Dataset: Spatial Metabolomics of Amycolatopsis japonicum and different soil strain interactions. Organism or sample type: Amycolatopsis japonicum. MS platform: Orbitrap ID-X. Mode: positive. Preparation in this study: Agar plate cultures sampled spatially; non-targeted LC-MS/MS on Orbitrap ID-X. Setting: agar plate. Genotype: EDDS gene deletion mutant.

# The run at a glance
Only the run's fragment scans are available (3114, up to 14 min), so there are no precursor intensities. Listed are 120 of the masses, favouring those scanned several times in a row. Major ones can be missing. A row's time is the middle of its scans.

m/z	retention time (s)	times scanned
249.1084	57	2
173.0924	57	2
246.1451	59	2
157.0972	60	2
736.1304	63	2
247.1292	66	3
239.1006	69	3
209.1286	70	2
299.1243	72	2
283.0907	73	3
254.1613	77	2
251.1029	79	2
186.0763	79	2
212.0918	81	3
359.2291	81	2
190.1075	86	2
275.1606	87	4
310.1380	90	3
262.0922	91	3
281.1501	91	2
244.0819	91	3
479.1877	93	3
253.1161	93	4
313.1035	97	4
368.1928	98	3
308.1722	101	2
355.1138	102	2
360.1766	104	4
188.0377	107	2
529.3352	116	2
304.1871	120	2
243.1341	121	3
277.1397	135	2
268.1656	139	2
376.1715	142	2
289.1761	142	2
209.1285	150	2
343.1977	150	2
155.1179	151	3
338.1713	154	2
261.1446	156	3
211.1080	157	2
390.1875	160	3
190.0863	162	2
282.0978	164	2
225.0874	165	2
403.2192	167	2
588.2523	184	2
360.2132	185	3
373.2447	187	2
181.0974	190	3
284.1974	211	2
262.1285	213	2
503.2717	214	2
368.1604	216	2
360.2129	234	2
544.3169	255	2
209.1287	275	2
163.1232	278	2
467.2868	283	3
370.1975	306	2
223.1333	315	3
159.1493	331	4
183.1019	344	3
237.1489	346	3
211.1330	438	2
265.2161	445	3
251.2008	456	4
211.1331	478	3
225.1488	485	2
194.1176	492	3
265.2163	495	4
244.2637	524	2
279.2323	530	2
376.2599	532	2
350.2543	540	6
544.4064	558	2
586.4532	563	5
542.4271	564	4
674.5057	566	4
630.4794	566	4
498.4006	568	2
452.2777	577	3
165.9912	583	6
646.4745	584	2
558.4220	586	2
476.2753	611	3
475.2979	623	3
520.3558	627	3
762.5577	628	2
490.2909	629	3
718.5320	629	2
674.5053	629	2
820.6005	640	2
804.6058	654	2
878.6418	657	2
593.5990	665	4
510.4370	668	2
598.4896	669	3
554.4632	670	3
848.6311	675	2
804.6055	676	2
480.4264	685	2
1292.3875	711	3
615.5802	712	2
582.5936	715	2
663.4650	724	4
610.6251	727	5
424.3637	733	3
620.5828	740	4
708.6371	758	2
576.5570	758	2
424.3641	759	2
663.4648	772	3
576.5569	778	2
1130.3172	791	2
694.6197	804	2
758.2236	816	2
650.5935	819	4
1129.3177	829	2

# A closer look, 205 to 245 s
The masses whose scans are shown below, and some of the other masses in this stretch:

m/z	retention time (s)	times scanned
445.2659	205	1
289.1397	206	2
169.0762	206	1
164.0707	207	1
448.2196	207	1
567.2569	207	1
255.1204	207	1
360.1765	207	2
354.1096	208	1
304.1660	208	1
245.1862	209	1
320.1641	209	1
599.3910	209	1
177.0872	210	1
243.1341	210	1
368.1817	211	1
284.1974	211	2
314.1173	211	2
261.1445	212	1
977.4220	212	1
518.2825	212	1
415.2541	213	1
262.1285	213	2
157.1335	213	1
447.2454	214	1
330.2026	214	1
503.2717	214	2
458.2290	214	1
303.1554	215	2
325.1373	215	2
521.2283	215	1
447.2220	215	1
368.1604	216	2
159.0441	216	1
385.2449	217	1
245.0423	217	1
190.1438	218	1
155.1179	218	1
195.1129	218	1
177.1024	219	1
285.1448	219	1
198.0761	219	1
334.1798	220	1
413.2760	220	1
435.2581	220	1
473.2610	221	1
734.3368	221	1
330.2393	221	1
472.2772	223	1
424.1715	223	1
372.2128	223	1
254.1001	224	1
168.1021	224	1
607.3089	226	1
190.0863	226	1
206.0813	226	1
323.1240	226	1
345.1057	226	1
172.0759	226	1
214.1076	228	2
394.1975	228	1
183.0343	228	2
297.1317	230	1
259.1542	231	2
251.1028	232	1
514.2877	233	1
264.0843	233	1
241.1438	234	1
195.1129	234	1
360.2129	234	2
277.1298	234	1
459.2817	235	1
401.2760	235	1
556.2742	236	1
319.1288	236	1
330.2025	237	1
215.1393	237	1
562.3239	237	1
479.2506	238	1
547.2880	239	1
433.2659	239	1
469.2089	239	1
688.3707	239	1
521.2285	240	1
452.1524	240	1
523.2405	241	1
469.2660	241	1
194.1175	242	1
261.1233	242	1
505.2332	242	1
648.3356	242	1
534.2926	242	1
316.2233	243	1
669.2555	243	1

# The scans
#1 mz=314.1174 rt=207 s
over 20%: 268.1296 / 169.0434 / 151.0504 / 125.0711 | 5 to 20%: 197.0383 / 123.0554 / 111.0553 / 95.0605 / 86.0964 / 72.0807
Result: Ion formula probably C13H20N3O4S+. (p = 0.53).
Assigned peaks:
- 268.1296 = C12H18N3O4+ (CH2S lost)
- 197.0383 = C8H9N2O2S+
- 169.0434 = C7H9N2OS+
- 151.0504 = C7H7N2O2+
- 125.0711 = C6H9N2O+
- 123.0554 = C6H7N2O+
- 111.0553 = C5H7N2O+
- 95.0605 = C5H7N2+
- 86.0964 = C5H12N+
- 72.0807 = C4H10N+

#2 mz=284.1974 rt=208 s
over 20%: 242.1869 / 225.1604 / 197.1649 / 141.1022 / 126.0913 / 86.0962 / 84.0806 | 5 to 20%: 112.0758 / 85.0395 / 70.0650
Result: Ion C14H26N3O3+, likely [M+H]+ of C14H25N3O3; structure open. (p = 0.76).
Assigned peaks:
- 242.1869 = C12H24N3O2+ (C2H2O lost)
- 225.1604 = C12H21N2O2+ (C2H5NO lost)
- 197.1649 = C11H21N2O+ (C3H5NO2 lost)
- 141.1022 = C7H13N2O+
- 126.0913 = C7H12NO+
- 112.0758 = C6H10NO+
- 86.0962 = C5H12N+
- 85.0395 = C3H5N2O+
- 84.0806 = C5H10N+
- 70.0650 = C4H8N+
Candidates for C14H25N3O3 [M+H]+, with the chance of each:
- CC(=O)NCCCCC1NC(=O)C(CC(C)C)NC1=O (in silico) 0.15
- none of these 0.85

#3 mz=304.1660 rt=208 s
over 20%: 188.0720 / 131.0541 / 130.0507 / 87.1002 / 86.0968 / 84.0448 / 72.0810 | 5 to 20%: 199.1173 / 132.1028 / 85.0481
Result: Likely tryptophylvaline, CC(C)C(NC(=O)C(N)Cc1c[nH]c2ccccc12)C(=O)O or a close isomer (C16H21N3O3, [M+H]+). (p = 0.70). Likely class: Carboxylic acids and derivatives. This scan alone may not settle the call.
Assigned peaks:
- 132.1028 = C6H14NO2+
- 130.0507 = C5H8NO3+
- 86.0968 = C5H12N+
- 84.0448 = C4H6NO+
- 72.0810 = C4H10N+

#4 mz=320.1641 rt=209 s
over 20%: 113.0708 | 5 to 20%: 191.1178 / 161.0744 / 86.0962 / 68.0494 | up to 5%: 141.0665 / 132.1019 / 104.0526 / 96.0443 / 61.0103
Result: Ion C13H26N3O4S+, likely [M+H]+ of C13H25N3O4S; structure open. (p = 1.00). Likely class: Carboxylic acids and derivatives.
Assigned peaks:
- 191.1178 = C11H15N2O+
- 161.0744 = C6H13N2OS+
- 132.1019 = C6H14NO2+
- 113.0708 = C5H9N2O+
- 86.0962 = C5H12N+
- 68.0494 = C4H6N+
- 61.0103 = C2H5S+

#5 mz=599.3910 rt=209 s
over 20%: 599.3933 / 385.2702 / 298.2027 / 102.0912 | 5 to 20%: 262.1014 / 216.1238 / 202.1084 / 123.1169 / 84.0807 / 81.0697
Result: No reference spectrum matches. No confident formula. Small ions: 123.1169 C9H15+, 102.0912 C5H12NO+, 84.0807 C5H10N+, 81.0697 C6H9+.

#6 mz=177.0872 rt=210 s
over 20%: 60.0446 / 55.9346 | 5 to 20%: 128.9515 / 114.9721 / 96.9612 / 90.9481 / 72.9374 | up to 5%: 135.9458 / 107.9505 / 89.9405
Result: [M+H]+ of C6H12N2O4; a weak lead is H-ser-ala-oh, CC(NC(=O)C(N)CO)C(=O)O or something close to it. (p = 0.59). Likely class: Carboxylic acids and derivatives.
Assigned peaks:
- 60.0446 = C2H6NO+

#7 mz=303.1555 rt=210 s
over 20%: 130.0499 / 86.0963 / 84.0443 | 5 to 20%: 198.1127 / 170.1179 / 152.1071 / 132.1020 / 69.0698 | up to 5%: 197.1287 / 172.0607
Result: Ion C13H23N2O6+, likely [M+H]+ of C13H22N2O6; structure open. (p = 1.00). Likely class: Carboxylic acids and derivatives.
Assigned peaks:
- 198.1127 = C10H16NO3+
- 170.1179 = C9H16NO2+
- 152.1071 = C9H14NO+
- 132.1020 = C6H14NO2+
- 130.0499 = C5H8NO3+
- 86.0963 = C5H12N+
- 84.0443 = C4H6NO+
- 69.0698 = C5H9+
Candidates for C13H22N2O6 [M+H]+, with the chance of each:
- CC(=O)NC(CCC(=O)NC(CC(C)C)C(=O)O)C(=O)O (in silico) 0.19
- none of these 0.81

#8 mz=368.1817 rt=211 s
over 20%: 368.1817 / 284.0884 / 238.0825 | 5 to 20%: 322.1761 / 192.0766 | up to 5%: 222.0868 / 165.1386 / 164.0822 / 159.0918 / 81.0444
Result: Ion formula probably C17H26N3O6+. (p = 0.81).
Assigned peaks:
- 368.1817 = C17H26N3O6+ precursor
- 322.1761 = C16H24N3O4+ (CH2O2 lost)
- 284.0884 = C11H14N3O6+ (C6H12 lost)
- 238.0825 = C10H12N3O4+
- 192.0766 = C9H10N3O2+

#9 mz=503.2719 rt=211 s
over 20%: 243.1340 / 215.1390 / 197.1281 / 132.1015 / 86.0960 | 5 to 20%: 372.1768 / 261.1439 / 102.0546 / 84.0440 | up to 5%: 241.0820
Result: [M+H]+ of C22H38N4O9; a weak lead is CC(C)CC(N)C(=O)NC(CCC(=O)O)C(=O)NC(CCC(=O)O)C(=O)NC(CC(C)C)C(=O)O or something close to it. (p = 0.52). Likely class: Polypeptides.
Assigned peaks:
- 372.1768 = C16H26N3O7+
- 261.1439 = C11H21N2O5+
- 243.1340 = C11H19N2O4+
- 241.0820 = C10H13N2O5+
- 215.1390 = C10H19N2O3+
- 197.1281 = C10H17N2O2+
- 132.1015 = C6H14NO2+
- 102.0546 = C4H8NO2+
- 86.0960 = C5H12N+
- 84.0440 = C4H6NO+
Candidates for C22H38N4O9 [M+H]+, with the chance of each:
- CC(C)CC(N)C(=O)NC(CCC(=O)O)C(=O)NC(CCC(=O)O)C(=O)NC(CC(C)C)C(=O)O 0.28
- none of these 0.72

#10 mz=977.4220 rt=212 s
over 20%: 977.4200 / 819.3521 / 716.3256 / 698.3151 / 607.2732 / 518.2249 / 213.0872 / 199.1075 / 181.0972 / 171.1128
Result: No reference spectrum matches. No confident formula. Small ions: 171.1128 C8H15N2O2+.

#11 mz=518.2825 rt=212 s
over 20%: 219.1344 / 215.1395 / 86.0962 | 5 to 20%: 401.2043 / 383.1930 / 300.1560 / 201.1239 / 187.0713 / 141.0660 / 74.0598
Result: Ion C22H40N5O9+, likely [M+H]+ of C22H39N5O9; structure open. (p = 0.97).
Assigned peaks:
- 383.1930 = C17H27N4O6+
- 300.1560 = C13H22N3O5+
- 219.1344 = C9H19N2O4+
- 215.1395 = C10H19N2O3+
- 201.1239 = C9H17N2O3+
- 187.0713 = C7H11N2O4+
- 141.0660 = C6H9N2O2+
- 86.0962 = C5H12N+
- 74.0598 = C3H8NO+

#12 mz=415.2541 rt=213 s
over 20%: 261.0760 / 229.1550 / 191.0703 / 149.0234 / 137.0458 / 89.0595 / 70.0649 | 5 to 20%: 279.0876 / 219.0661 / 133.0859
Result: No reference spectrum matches. No confident formula. Small ions: 137.0458 C5H5N4O+, 133.0859 C6H13O3+, 89.0595 C4H9O2+, 70.0649 C4H8N+.

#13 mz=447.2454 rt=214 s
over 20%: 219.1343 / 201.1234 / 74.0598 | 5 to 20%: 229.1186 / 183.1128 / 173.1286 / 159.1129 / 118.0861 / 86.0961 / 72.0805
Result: Ion C19H35N4O8+, likely [M+H]+ of C19H34N4O8; structure open. (p = 1.00). Likely class: Polypeptides.
Assigned peaks:
- 229.1186 = C10H17N2O4+
- 219.1343 = C9H19N2O4+
- 201.1234 = C9H17N2O3+
- 183.1128 = C9H15N2O2+
- 173.1286 = C8H17N2O2+
- 159.1129 = C7H15N2O2+
- 118.0861 = C5H12NO2+
- 86.0961 = C5H12N+
- 74.0598 = C3H8NO+
- 72.0805 = C4H10N+

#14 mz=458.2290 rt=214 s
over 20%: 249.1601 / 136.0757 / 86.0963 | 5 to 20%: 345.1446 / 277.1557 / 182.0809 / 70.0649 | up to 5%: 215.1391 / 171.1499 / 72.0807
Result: Ion C24H32N3O6+, likely [M+H]+ of C24H31N3O6; structure open. (p = 0.99). Likely class: Polypeptides.
Assigned peaks:
- 345.1446 = C18H21N2O5+
- 249.1601 = C14H21N2O2+
- 215.1391 = C10H19N2O3+
- 182.0809 = C9H12NO3+
- 136.0757 = C8H10NO+
- 86.0963 = C5H12N+
- 70.0649 = C4H8N+
Candidates for C24H31N3O6 [M+H]+, with the chance of each:
- Tyr-Leu-Tyr, CC(C)CC(NC(=O)C(N)Cc1ccc(O)cc1)C(=O)NC(Cc1ccc(O)cc1)C(=O)O 0.45
- none of these 0.55

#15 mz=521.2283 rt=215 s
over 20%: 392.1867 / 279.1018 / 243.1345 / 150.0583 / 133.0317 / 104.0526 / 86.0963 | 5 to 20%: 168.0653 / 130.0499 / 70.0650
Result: Ion C21H37N4O9S+, likely [M+H]+ of C21H36N4O9S; structure open. (p = 0.99). Likely class: Carboxylic acids and derivatives.
Assigned peaks:
- 279.1018 = C18H15O3+
- 243.1345 = C11H19N2O4+
- 168.0653 = C8H10NO3+
- 150.0583 = C5H12NO2S+
- 133.0317 = C5H9O2S+
- 130.0499 = C5H8NO3+
- 104.0526 = C4H10NS+
- 86.0963 = C5H12N+
- 70.0650 = C4H8N+

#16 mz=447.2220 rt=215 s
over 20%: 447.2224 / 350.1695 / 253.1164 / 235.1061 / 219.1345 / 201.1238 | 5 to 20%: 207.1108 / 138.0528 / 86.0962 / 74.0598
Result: Ion C20H32N4NaO6+, likely [M+Na]+ of C20H32N4O6; structure open. (p = 0.90). Likely class: Polypeptides.
Assigned peaks:
- 447.2224 = C20H32N4NaO6+ precursor
- 253.1164 = C10H18N2NaO4+
- 235.1061 = C10H16N2NaO3+
- 207.1108 = C9H16N2NaO2+
- 201.1238 = C9H17N2O3+
- 138.0528 = C5H9NNaO2+
- 86.0962 = C5H12N+
- 74.0598 = C3H8NO+

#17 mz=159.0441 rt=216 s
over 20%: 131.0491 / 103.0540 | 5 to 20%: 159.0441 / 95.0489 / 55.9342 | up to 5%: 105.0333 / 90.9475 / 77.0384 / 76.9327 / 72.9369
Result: Composition C10H7O2+; not identified further. (p = 1.00).
Assigned peaks:
- 159.0441 = C10H7O2+ precursor
- 131.0491 = C9H7O+ (CO lost)
- 103.0540 = C8H7+ (C2O2 lost)

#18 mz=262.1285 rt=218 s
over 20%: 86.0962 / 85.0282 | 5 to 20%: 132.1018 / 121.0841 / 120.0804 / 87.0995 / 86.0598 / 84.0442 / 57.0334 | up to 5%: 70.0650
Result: Ion C11H20NO6+, likely [M+H]+ of C11H19NO6; structure open. (p = 0.98). Likely class: Carboxylic acids and derivatives.
Assigned peaks:
- 132.1018 = C6H14NO2+
- 120.0804 = C8H10N+
- 86.0962 = C5H12N+
- 86.0598 = C4H8NO+
- 85.0282 = C4H5O2+
- 84.0442 = C4H6NO+
- 70.0650 = C4H8N+
- 57.0334 = C3H5O+
Candidates for C11H19NO6 [M+H]+, with the chance of each:
- CC(C)CC(NC(=O)CCC(O)C(=O)O)C(=O)O (in silico) 0.15
- none of these 0.85

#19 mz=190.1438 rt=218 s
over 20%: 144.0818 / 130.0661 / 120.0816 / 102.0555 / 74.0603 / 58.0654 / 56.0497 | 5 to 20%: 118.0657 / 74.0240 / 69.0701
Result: Ion C9H20NO3+, likely [M+H]+ of C9H19NO3; structure open. (p = 0.99). Likely class: Carboxylic acids and derivatives.
Assigned peaks:
- 120.0816 = C8H10N+
- 102.0555 = C4H8NO2+ (C5H12O lost)
- 74.0603 = C3H8NO+
- 74.0240 = C2H4NO2+
- 69.0701 = C5H9+
- 58.0654 = C3H8N+
- 56.0497 = C3H6N+
Candidates for C9H19NO3 [M+H]+, with the chance of each:
- 2-amino-4-(3-methylbutoxy)butanoic acid, CC(C)CCOCCC(N)C(=O)O 0.21
- 2-amino-4-pentoxybutanoic acid, CCCCCOCCC(N)C(=O)O 0.03
- none of these 0.76

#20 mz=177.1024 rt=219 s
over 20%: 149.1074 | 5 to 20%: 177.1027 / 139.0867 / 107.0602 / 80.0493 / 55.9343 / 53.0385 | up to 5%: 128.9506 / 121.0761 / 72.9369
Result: Ion formula probably C10H13N2O+. (p = 0.73).
Assigned peaks:
- 177.1027 = C10H13N2O+ precursor
- 149.1074 = C9H13N2+ (CO lost)
- 139.0867 = C7H11N2O+ (C3H2 lost)
- 107.0602 = C6H7N2+ (C4H6O lost)
- 80.0493 = C5H6N+ (C5H7NO lost)
- 53.0385 = C4H5+

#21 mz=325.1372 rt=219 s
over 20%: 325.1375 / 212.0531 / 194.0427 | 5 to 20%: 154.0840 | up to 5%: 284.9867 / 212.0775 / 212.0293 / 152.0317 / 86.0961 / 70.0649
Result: Comes out with scan 7, and the two masses fit one molecule, C13H22N2O6, as [M+H]+ there and [M+Na]+ here. That would make the ion C13H22N2NaO6+.
Assigned peaks:
- 325.1375 = C13H22N2NaO6+ precursor
- 212.0531 = C7H11NNaO5+
- 194.0427 = C7H9NNaO4+
- 154.0840 = C6H13NNaO2+
- 152.0317 = C5H7NNaO3+

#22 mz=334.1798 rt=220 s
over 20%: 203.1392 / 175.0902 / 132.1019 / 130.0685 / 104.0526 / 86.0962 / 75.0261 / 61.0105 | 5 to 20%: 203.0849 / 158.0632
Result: Ion C14H28N3O4S+, likely [M+H]+ of C14H27N3O4S; structure open. (p = 0.99). Likely class: Carboxylic acids and derivatives.
Assigned peaks:
- 203.1392 = C9H19N2O3+
- 203.0849 = C8H15N2O2S+
- 175.0902 = C7H15N2OS+
- 158.0632 = C7H12NOS+
- 132.1019 = C6H14NO2+
- 130.0685 = C6H12NS+
- 104.0526 = C4H10NS+
- 86.0962 = C5H12N+
- 75.0261 = C3H7S+
- 61.0105 = C2H5S+
Candidates for C14H27N3O4S [M+H]+, with the chance of each:
- Met-Ala-Leu, CSCCC(N)C(=O)NC(C)C(=O)NC(CC(C)C)C(=O)O 0.20
- Met-Ala-Ile, CCC(C)C(NC(=O)C(C)NC(=O)C(N)CCSC)C(=O)O 0.03
- none of these 0.77

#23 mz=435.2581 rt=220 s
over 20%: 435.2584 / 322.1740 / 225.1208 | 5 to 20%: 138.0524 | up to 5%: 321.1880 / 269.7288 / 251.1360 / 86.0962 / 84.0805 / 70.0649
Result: Ion C20H36N4NaO5+, likely [M+Na]+ of C20H36N4O5; structure open. (p = 0.99). Likely class: Polypeptides.
Assigned peaks:
- 435.2584 = C20H36N4NaO5+ precursor
- 322.1740 = C14H25N3NaO4+
- 251.1360 = C11H20N2NaO3+
- 225.1208 = C9H18N2NaO3+
- 138.0524 = C5H9NNaO2+
- 86.0962 = C5H12N+
- 70.0649 = C4H8N+

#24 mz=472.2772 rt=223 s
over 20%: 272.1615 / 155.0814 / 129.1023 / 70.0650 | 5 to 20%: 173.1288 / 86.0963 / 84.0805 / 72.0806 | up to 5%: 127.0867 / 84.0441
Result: Ion C21H38N5O7+, likely [M+H]+ of C21H37N5O7; structure open. (p = 0.98).
Assigned peaks:
- 173.1288 = C8H17N2O2+
- 155.0814 = C7H11N2O2+
- 129.1023 = C6H13N2O+
- 127.0867 = C6H11N2O+
- 86.0963 = C5H12N+
- 84.0805 = C5H10N+
- 72.0806 = C4H10N+
- 70.0650 = C4H8N+

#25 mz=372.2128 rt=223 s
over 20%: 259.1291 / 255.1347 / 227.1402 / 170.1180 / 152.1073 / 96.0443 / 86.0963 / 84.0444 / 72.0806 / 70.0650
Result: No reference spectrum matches. Candidate ion formulas, none certain: C17H30N3O6+, score 0.12. Small ions: 170.1180 C9H16NO2+, 152.1073 C9H14NO+, 96.0443 C5H6NO+, 86.0963 C5H12N+, 84.0444 C4H6NO+, 72.0806 C4H10N+, 70.0650 C4H8N+.

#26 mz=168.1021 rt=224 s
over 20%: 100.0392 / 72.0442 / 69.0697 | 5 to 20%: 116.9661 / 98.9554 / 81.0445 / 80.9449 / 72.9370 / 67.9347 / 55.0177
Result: Composition C9H14NO2+; not identified further. May be an in-source fragment. (p = 0.99).
Assigned peaks:
- 100.0392 = C4H6NO2+ (C5H8 lost)
- 72.0442 = C3H6NO+ (C6H8O lost)
- 69.0697 = C5H9+ (C4H5NO2 lost)
- 55.0177 = C3H3O+

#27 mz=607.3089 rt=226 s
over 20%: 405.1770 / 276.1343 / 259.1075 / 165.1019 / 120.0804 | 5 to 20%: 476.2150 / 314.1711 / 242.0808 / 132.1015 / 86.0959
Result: Ion C28H43N6O9+, likely [M+H]+ of C28H42N6O9; structure open. (p = 1.00). Likely class: Carboxylic acids and derivatives.
Assigned peaks:
- 405.1770 = C19H25N4O6+
- 314.1711 = C14H24N3O5+
- 276.1343 = C14H18N3O3+
- 259.1075 = C14H15N2O3+
- 242.0808 = C14H12NO3+
- 165.1019 = C9H13N2O+
- 132.1015 = C6H14NO2+
- 120.0804 = C8H10N+
- 86.0959 = C5H12N+

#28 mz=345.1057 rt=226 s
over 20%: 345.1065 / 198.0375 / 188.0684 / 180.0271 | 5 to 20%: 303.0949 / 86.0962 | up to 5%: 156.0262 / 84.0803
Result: Ion C15H18N2NaO6+, likely [M+Na]+ of C15H18N2O6; structure open. (p = 0.96). Likely class: Carboxylic acids and derivatives.
Assigned peaks:
- 345.1065 = C15H18N2NaO6+ precursor
- 303.0949 = C13H16N2NaO5+ (C2H2O lost)
- 198.0375 = C6H9NNaO5+
- 188.0684 = C9H11NNaO2+
- 180.0271 = C6H7NNaO4+
- 156.0262 = C4H7NNaO4+
- 86.0962 = C5H12N+
Candidates for C15H18N2O6 [M+Na]+, with the chance of each:
- CC(=O)NC(CC(=O)O)C(=O)NC(Cc1ccccc1)C(=O)O (in silico) 0.11
- CC(=O)NC(CC(=O)NC(Cc1ccccc1)C(=O)O)C(=O)O (in silico) 0.03
- none of these 0.86

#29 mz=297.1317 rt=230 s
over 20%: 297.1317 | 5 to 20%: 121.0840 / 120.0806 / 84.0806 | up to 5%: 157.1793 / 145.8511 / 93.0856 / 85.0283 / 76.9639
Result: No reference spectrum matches. No confident formula. Small ions: 120.0806 C8H10N+, 85.0283 C4H5O2+, 84.0806 C5H10N+.

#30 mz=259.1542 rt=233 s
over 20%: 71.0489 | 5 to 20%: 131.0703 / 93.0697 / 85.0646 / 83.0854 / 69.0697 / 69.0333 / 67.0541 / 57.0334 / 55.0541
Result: Ion C13H23O5+, likely [M+H]+ of C13H22O5; structure open. (p = 0.83).
Assigned peaks:
- 131.0703 = C6H11O3+
- 93.0697 = C7H9+
- 85.0646 = C5H9O+
- 83.0854 = C6H11+
- 71.0489 = C4H7O+
- 69.0697 = C5H9+
- 69.0333 = C4H5O+
- 67.0541 = C5H7+
- 57.0334 = C3H5O+
- 55.0541 = C4H7+

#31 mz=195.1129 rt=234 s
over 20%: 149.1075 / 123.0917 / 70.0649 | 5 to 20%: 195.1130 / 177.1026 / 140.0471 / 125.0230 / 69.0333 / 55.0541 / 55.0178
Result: Composition C10H15N2O2+; not identified further. (p = 0.99).
Assigned peaks:
- 195.1130 = C10H15N2O2+ precursor
- 177.1026 = C10H13N2O+ (H2O lost)
- 149.1075 = C9H13N2+ (CH2O2 lost)
- 123.0917 = C7H11N2+ (C3H4O2 lost)
- 70.0649 = C4H8N+
- 69.0333 = C4H5O+
- 55.0541 = C4H7+
- 55.0178 = C3H3O+

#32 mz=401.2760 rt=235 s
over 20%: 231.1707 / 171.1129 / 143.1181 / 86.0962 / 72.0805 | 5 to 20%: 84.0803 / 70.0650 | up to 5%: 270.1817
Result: Ion C19H37N4O5+, likely [M+H]+ of C19H36N4O5; structure open. (p = 0.99).
Assigned peaks:
- 270.1817 = C13H24N3O3+
- 231.1707 = C11H23N2O3+
- 171.1129 = C8H15N2O2+
- 143.1181 = C7H15N2O+
- 86.0962 = C5H12N+
- 84.0803 = C5H10N+
- 72.0805 = C4H10N+
- 70.0650 = C4H8N+
Candidates for C19H36N4O5 [M+H]+, with the chance of each:
- CC(C)CC(NC(=O)C(NC(=O)C(C)NC(=O)C(N)C(C)C)C(C)C)C(=O)O (in silico) 0.14
- CCC(C)C(NC(=O)C(NC(=O)C(C)NC(=O)C(N)C(C)C)C(C)C)C(=O)O 0.11
- none of these 0.75

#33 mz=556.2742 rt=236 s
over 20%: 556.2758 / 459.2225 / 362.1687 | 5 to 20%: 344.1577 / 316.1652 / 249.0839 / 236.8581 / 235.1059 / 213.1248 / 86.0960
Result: Ion C26H39N5NaO7+, likely [M+Na]+ of C26H39N5O7; structure open. (p = 0.97). Likely class: Polypeptides.
Assigned peaks:
- 556.2758 = C26H39N5NaO7+ precursor
- 362.1687 = C16H25N3NaO5+
- 344.1577 = C16H23N3NaO4+
- 316.1652 = C17H22N3O3+
- 249.0839 = C10H14N2NaO4+
- 235.1059 = C10H16N2NaO3+
- 213.1248 = C13H18NaO+
- 86.0960 = C5H12N+
Candidates for C26H39N5O7 [M+Na]+, with the chance of each:
- CCC(C)C(NC(=O)C1CCCN1C(=O)C1CCC(=O)N1)C(=O)N1CCCC1C(=O)N1CCCC1C(=O)O (in silico) 0.09
- CC(C)CC(NC(=O)C1CCCN1C(=O)C1CCC(=O)N1)C(=O)N1CCCC1C(=O)N1CCCC1C(=O)O (in silico) 0.04
- none of these 0.87

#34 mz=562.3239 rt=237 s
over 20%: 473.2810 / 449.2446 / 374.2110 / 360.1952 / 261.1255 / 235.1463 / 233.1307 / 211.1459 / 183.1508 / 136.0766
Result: Ion C28H44N5O7+, likely [M+H]+ of C28H43N5O7; structure open.

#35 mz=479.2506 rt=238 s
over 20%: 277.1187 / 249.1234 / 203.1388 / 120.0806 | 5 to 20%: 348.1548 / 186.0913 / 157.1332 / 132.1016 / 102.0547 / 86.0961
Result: Ion C23H35N4O7+, likely [M+H]+ of C23H34N4O7; structure open. (p = 1.00).
Assigned peaks:
- 348.1548 = C17H22N3O5+
- 277.1187 = C14H17N2O4+
- 249.1234 = C13H17N2O3+
- 203.1388 = C9H19N2O3+
- 186.0913 = C12H12NO+
- 157.1332 = C8H17N2O+
- 132.1016 = C6H14NO2+
- 120.0806 = C8H10N+
- 102.0547 = C4H8NO2+
- 86.0961 = C5H12N+

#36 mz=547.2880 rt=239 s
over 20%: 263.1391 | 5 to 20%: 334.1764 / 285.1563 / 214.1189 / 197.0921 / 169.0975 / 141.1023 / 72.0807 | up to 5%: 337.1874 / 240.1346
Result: Ion C26H39N6O7+, likely [M+H]+ of C26H38N6O7; structure open. (p = 1.00). Likely class: Polypeptides.
Assigned peaks:
- 334.1764 = C17H24N3O4+
- 285.1563 = C12H21N4O4+
- 263.1391 = C14H19N2O3+
- 240.1346 = C11H18N3O3+
- 214.1189 = C9H16N3O3+
- 197.0921 = C9H13N2O3+
- 169.0975 = C8H13N2O2+
- 141.1023 = C7H13N2O+
- 72.0807 = C4H10N+
Candidates for C26H38N6O7 [M+H]+, with the chance of each:
- CC(NC(=O)C(CC(N)=O)NC(=O)C(N)C(C)C)C(=O)N1CCCC1C(=O)NC(Cc1ccccc1)C(=O)O (in silico) 0.16
- none of these 0.84

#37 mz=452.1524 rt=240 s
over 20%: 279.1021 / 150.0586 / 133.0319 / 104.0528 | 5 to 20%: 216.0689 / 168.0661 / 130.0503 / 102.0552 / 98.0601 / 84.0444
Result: Ion C17H30N3O7S2+, likely [M+H]+ of C17H29N3O7S2; structure open. (p = 0.99). Likely class: Carboxylic acids and derivatives.
Assigned peaks:
- 216.0689 = C9H14NO3S+
- 168.0661 = C8H10NO3+
- 150.0586 = C5H12NO2S+
- 133.0319 = C5H9O2S+
- 130.0503 = C5H8NO3+
- 104.0528 = C4H10NS+
- 102.0552 = C4H8NO2+
- 98.0601 = C5H8NO+
- 84.0444 = C4H6NO+
Candidates for C17H29N3O7S2 [M+H]+, with the chance of each:
- CSCCC(NC(=O)CCC(NC(=O)C(CCSC)NC(C)=O)C(=O)O)C(=O)O (in silico) 0.22
- none of these 0.78

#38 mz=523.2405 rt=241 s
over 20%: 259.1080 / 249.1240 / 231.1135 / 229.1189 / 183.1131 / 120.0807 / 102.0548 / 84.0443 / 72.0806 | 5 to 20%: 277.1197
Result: Ion C24H35N4O9+, likely [M+H]+ of C24H34N4O9; structure open. (p = 1.00). Likely class: Polypeptides.
Assigned peaks:
- 259.1080 = C14H15N2O3+
- 249.1240 = C13H17N2O3+
- 231.1135 = C13H15N2O2+
- 229.1189 = C10H17N2O4+
- 183.1131 = C9H15N2O2+
- 120.0807 = C8H10N+
- 102.0548 = C4H8NO2+
- 84.0443 = C4H6NO+
- 72.0806 = C4H10N+
Candidates for C24H34N4O9 [M+H]+, with the chance of each:
- CC(C)C(NC(=O)C(CCC(=O)O)NC(=O)C(Cc1ccccc1)NC(=O)C(N)CCC(=O)O)C(=O)O (in silico) 0.22
- none of these 0.78

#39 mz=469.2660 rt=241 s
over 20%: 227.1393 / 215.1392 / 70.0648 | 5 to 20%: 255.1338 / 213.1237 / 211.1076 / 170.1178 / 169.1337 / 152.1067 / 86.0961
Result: Ion C22H37N4O7+, likely [M+H]+ of C22H36N4O7; structure open. (p = 0.85).
Assigned peaks:
- 255.1338 = C12H19N2O4+
- 227.1393 = C11H19N2O3+
- 215.1392 = C10H19N2O3+
- 213.1237 = C10H17N2O3+
- 211.1076 = C10H15N2O3+
- 170.1178 = C9H16NO2+
- 169.1337 = C9H17N2O+
- 152.1067 = C9H14NO+
- 86.0961 = C5H12N+
- 70.0648 = C4H8N+

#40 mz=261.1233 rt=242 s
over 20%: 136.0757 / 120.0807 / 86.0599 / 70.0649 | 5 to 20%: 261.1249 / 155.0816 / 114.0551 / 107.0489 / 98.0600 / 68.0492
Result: Composition C14H17N2O3+; not identified further. (p = 1.00). Likely class: Carboxylic acids and derivatives.
Assigned peaks:
- 261.1249 = C14H17N2O3+ precursor
- 155.0816 = C7H11N2O2+
- 136.0757 = C8H10NO+
- 120.0807 = C8H10N+
- 114.0551 = C5H8NO2+
- 107.0489 = C7H7O+
- 98.0600 = C5H8NO+
- 86.0599 = C4H8NO+
- 70.0649 = C4H8N+
- 68.0492 = C4H6N+

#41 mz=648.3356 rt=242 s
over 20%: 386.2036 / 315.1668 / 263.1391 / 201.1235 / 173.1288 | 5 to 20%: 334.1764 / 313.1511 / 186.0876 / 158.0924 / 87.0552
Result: Ion C30H46N7O9+, likely [M+H]+ of C30H45N7O9; structure open. (p = 0.99). Likely class: Carboxylic acids and derivatives.
Assigned peaks:
- 386.2036 = C16H28N5O6+
- 315.1668 = C13H23N4O5+
- 313.1511 = C13H21N4O5+
- 263.1391 = C14H19N2O3+
- 201.1235 = C9H17N2O3+
- 186.0876 = C7H12N3O3+
- 173.1288 = C8H17N2O2+
- 158.0924 = C6H12N3O2+
- 87.0552 = C3H7N2O+
Candidates for C30H45N7O9 [M+H]+, with the chance of each:
- CC(NC(=O)C(CC(N)=O)NC(=O)C(NC(=O)C(N)C(C)O)C(C)C)C(=O)N1CCCC1C(=O)NC(Cc1ccccc1)C(=O)O (in silico) 0.12
- none of these 0.88

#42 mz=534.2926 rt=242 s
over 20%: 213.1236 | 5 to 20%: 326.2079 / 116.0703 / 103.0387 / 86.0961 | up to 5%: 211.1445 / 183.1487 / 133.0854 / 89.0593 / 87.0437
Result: Ion C26H40N5O7+, likely [M+H]+ of C26H39N5O7; structure open. (p = 0.91).
Assigned peaks:
- 326.2079 = C16H28N3O4+
- 213.1236 = C10H17N2O3+
- 211.1445 = C11H19N2O2+
- 116.0703 = C5H10NO2+
- 103.0387 = C4H7O3+
- 86.0961 = C5H12N+

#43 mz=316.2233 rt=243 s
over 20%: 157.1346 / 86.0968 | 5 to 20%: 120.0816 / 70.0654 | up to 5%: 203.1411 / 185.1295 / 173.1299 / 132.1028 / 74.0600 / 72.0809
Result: Ion C15H30N3O4+, likely [M+H]+ of C15H29N3O4; structure open. (p = 0.97).
Assigned peaks:
- 132.1028 = C6H14NO2+
- 120.0816 = C8H10N+
- 86.0968 = C5H12N+
- 70.0654 = C4H8N+
Candidates for C15H29N3O4 [M+H]+, with the chance of each:
- Ala-Ile-Ile, CCC(C)C(NC(=O)C(NC(=O)C(C)N)C(C)CC)C(=O)O 0.08
- Ala-Ile-Leu, CCC(C)C(NC(=O)C(C)N)C(=O)NC(CC(C)C)C(=O)O 0.06
- Ala-Leu-Ile, CCC(C)C(NC(=O)C(CC(C)C)NC(=O)C(C)N)C(=O)O 0.05
- Ala-Leu-Leu, CC(C)CC(NC(=O)C(CC(C)C)NC(=O)C(C)N)C(=O)O 0.03
- none of these 0.78

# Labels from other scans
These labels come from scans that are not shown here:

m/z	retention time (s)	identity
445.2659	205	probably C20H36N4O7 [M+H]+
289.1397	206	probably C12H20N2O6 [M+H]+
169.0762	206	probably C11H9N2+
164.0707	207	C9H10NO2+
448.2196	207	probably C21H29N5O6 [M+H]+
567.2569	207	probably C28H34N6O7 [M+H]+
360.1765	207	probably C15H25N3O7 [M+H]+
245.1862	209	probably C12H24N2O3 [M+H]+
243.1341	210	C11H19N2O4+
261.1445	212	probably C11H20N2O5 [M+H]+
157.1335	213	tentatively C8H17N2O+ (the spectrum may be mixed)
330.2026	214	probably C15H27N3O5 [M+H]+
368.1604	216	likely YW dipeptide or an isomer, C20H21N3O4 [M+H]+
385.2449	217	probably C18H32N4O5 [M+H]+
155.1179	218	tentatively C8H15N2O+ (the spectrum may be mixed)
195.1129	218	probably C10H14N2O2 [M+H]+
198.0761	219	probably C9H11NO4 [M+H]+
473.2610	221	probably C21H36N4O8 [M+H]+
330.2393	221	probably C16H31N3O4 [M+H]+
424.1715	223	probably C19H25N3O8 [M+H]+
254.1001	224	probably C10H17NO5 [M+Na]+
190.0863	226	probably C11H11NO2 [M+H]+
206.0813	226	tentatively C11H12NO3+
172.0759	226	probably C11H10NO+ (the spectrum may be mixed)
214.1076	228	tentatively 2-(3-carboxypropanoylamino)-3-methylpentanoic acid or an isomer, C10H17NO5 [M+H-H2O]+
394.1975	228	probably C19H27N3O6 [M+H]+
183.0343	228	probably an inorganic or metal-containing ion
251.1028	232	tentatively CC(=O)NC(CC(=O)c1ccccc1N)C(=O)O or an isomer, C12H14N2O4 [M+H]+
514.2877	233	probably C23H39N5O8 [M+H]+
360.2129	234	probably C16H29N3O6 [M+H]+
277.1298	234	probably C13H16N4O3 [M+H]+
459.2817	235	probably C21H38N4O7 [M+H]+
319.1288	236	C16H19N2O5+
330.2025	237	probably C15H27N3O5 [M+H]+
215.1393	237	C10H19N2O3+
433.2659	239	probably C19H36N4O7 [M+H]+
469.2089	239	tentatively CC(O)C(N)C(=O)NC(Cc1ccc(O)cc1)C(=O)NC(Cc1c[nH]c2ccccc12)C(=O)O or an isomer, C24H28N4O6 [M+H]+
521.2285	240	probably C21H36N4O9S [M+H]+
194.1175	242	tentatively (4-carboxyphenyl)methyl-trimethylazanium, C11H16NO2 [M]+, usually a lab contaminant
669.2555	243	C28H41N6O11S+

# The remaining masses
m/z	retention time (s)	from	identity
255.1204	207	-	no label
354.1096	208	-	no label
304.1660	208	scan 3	likely tryptophylvaline or an isomer, C16H21N3O3 [M+H]+
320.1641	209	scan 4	probably C13H25N3O4S [M+H]+
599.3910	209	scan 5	no label
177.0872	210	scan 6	tentatively H-ser-ala-oh or an isomer, C6H12N2O4 [M+H]+
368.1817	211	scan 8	tentatively C17H26N3O6+
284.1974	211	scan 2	probably C14H25N3O3 [M+H]+
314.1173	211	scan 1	tentatively C13H20N3O4S+
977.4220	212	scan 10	no label
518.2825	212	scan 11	probably C22H39N5O9 [M+H]+
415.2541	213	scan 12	no label
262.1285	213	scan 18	probably C11H19NO6 [M+H]+
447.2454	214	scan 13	probably C19H34N4O8 [M+H]+
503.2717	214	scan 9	tentatively CC(C)CC(N)C(=O)NC(CCC(=O)O)C(=O)NC(CCC(=O)O)C(=O)NC(CC(C)C)C(=O)O or an isomer, C22H38N4O9 [M+H]+
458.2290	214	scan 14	probably C24H31N3O6 [M+H]+
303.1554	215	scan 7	probably C13H22N2O6 [M+H]+
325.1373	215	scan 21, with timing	probably [M+Na]+ of the molecule that gives 303.1554 (C13H22N2O6)
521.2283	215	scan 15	probably C21H36N4O9S [M+H]+
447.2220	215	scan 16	probably C20H32N4O6 [M+Na]+
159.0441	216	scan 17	C10H7O2+
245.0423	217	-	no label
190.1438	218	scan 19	probably C9H19NO3 [M+H]+
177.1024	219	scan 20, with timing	probably [M+H-H2O]+ of the molecule that gives 195.1129 (C10H14N2O2)
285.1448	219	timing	probably [M+H-H2O]+ of the molecule that gives 303.1554 (C13H22N2O6)
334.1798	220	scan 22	probably C14H27N3O4S [M+H]+
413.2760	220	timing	probably [M+H]+ of the molecule that gives 435.2581 (C20H36N4O5)
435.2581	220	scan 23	probably C20H36N4O5 [M+Na]+
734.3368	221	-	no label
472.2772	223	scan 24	probably C21H37N5O7 [M+H]+
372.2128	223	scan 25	no label
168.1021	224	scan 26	C9H14NO2+
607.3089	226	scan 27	probably C28H42N6O9 [M+H]+
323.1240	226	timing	probably [M+H]+ of the molecule that gives 345.1057 (C15H18N2O6)
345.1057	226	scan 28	probably C15H18N2O6 [M+Na]+
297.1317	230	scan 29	no label
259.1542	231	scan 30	probably C13H22O5 [M+H]+
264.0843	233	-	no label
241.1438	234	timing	probably [M+H-H2O]+ of the molecule that gives 259.1542 (C13H22O5)
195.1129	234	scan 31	C10H15N2O2+
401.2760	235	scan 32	probably C19H36N4O5 [M+H]+
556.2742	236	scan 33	probably C26H39N5O7 [M+Na]+
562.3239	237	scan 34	probably C28H43N5O7 [M+H]+
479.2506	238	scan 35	probably C23H34N4O7 [M+H]+
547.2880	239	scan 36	probably C26H38N6O7 [M+H]+
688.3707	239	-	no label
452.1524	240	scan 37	probably C17H29N3O7S2 [M+H]+
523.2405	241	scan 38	probably C24H34N4O9 [M+H]+
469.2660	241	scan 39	probably C22H36N4O7 [M+H]+
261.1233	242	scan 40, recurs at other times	C14H17N2O3+ (perhaps background, or a peak's tail)
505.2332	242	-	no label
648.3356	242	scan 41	probably C30H45N7O9 [M+H]+
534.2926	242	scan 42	probably C26H39N5O7 [M+H]+
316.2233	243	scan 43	probably C15H29N3O4 [M+H]+

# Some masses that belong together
- At 215 s, 3 masses probably come from one molecule, C13H22N2O6: 303.1554 [M+H]+, 325.1373 [M+Na]+ and 285.1448 [M+H-H2O]+.
- At 218 s, 2 masses probably come from one molecule, C10H14N2O2: 195.1129 [M+H]+ and 177.1024 [M+H-H2O]+.
- At 220 s, 2 masses probably come from one molecule, C20H36N4O5: 435.2581 [M+Na]+ and 413.2760 [M+H]+.
- At 226 s, 2 masses probably come from one molecule, C15H18N2O6: 345.1057 [M+Na]+ and 323.1240 [M+H]+.
- At 231 s, 2 masses probably come from one molecule, C13H22O5: 259.1542 [M+H]+ and 241.1438 [M+H-H2O]+.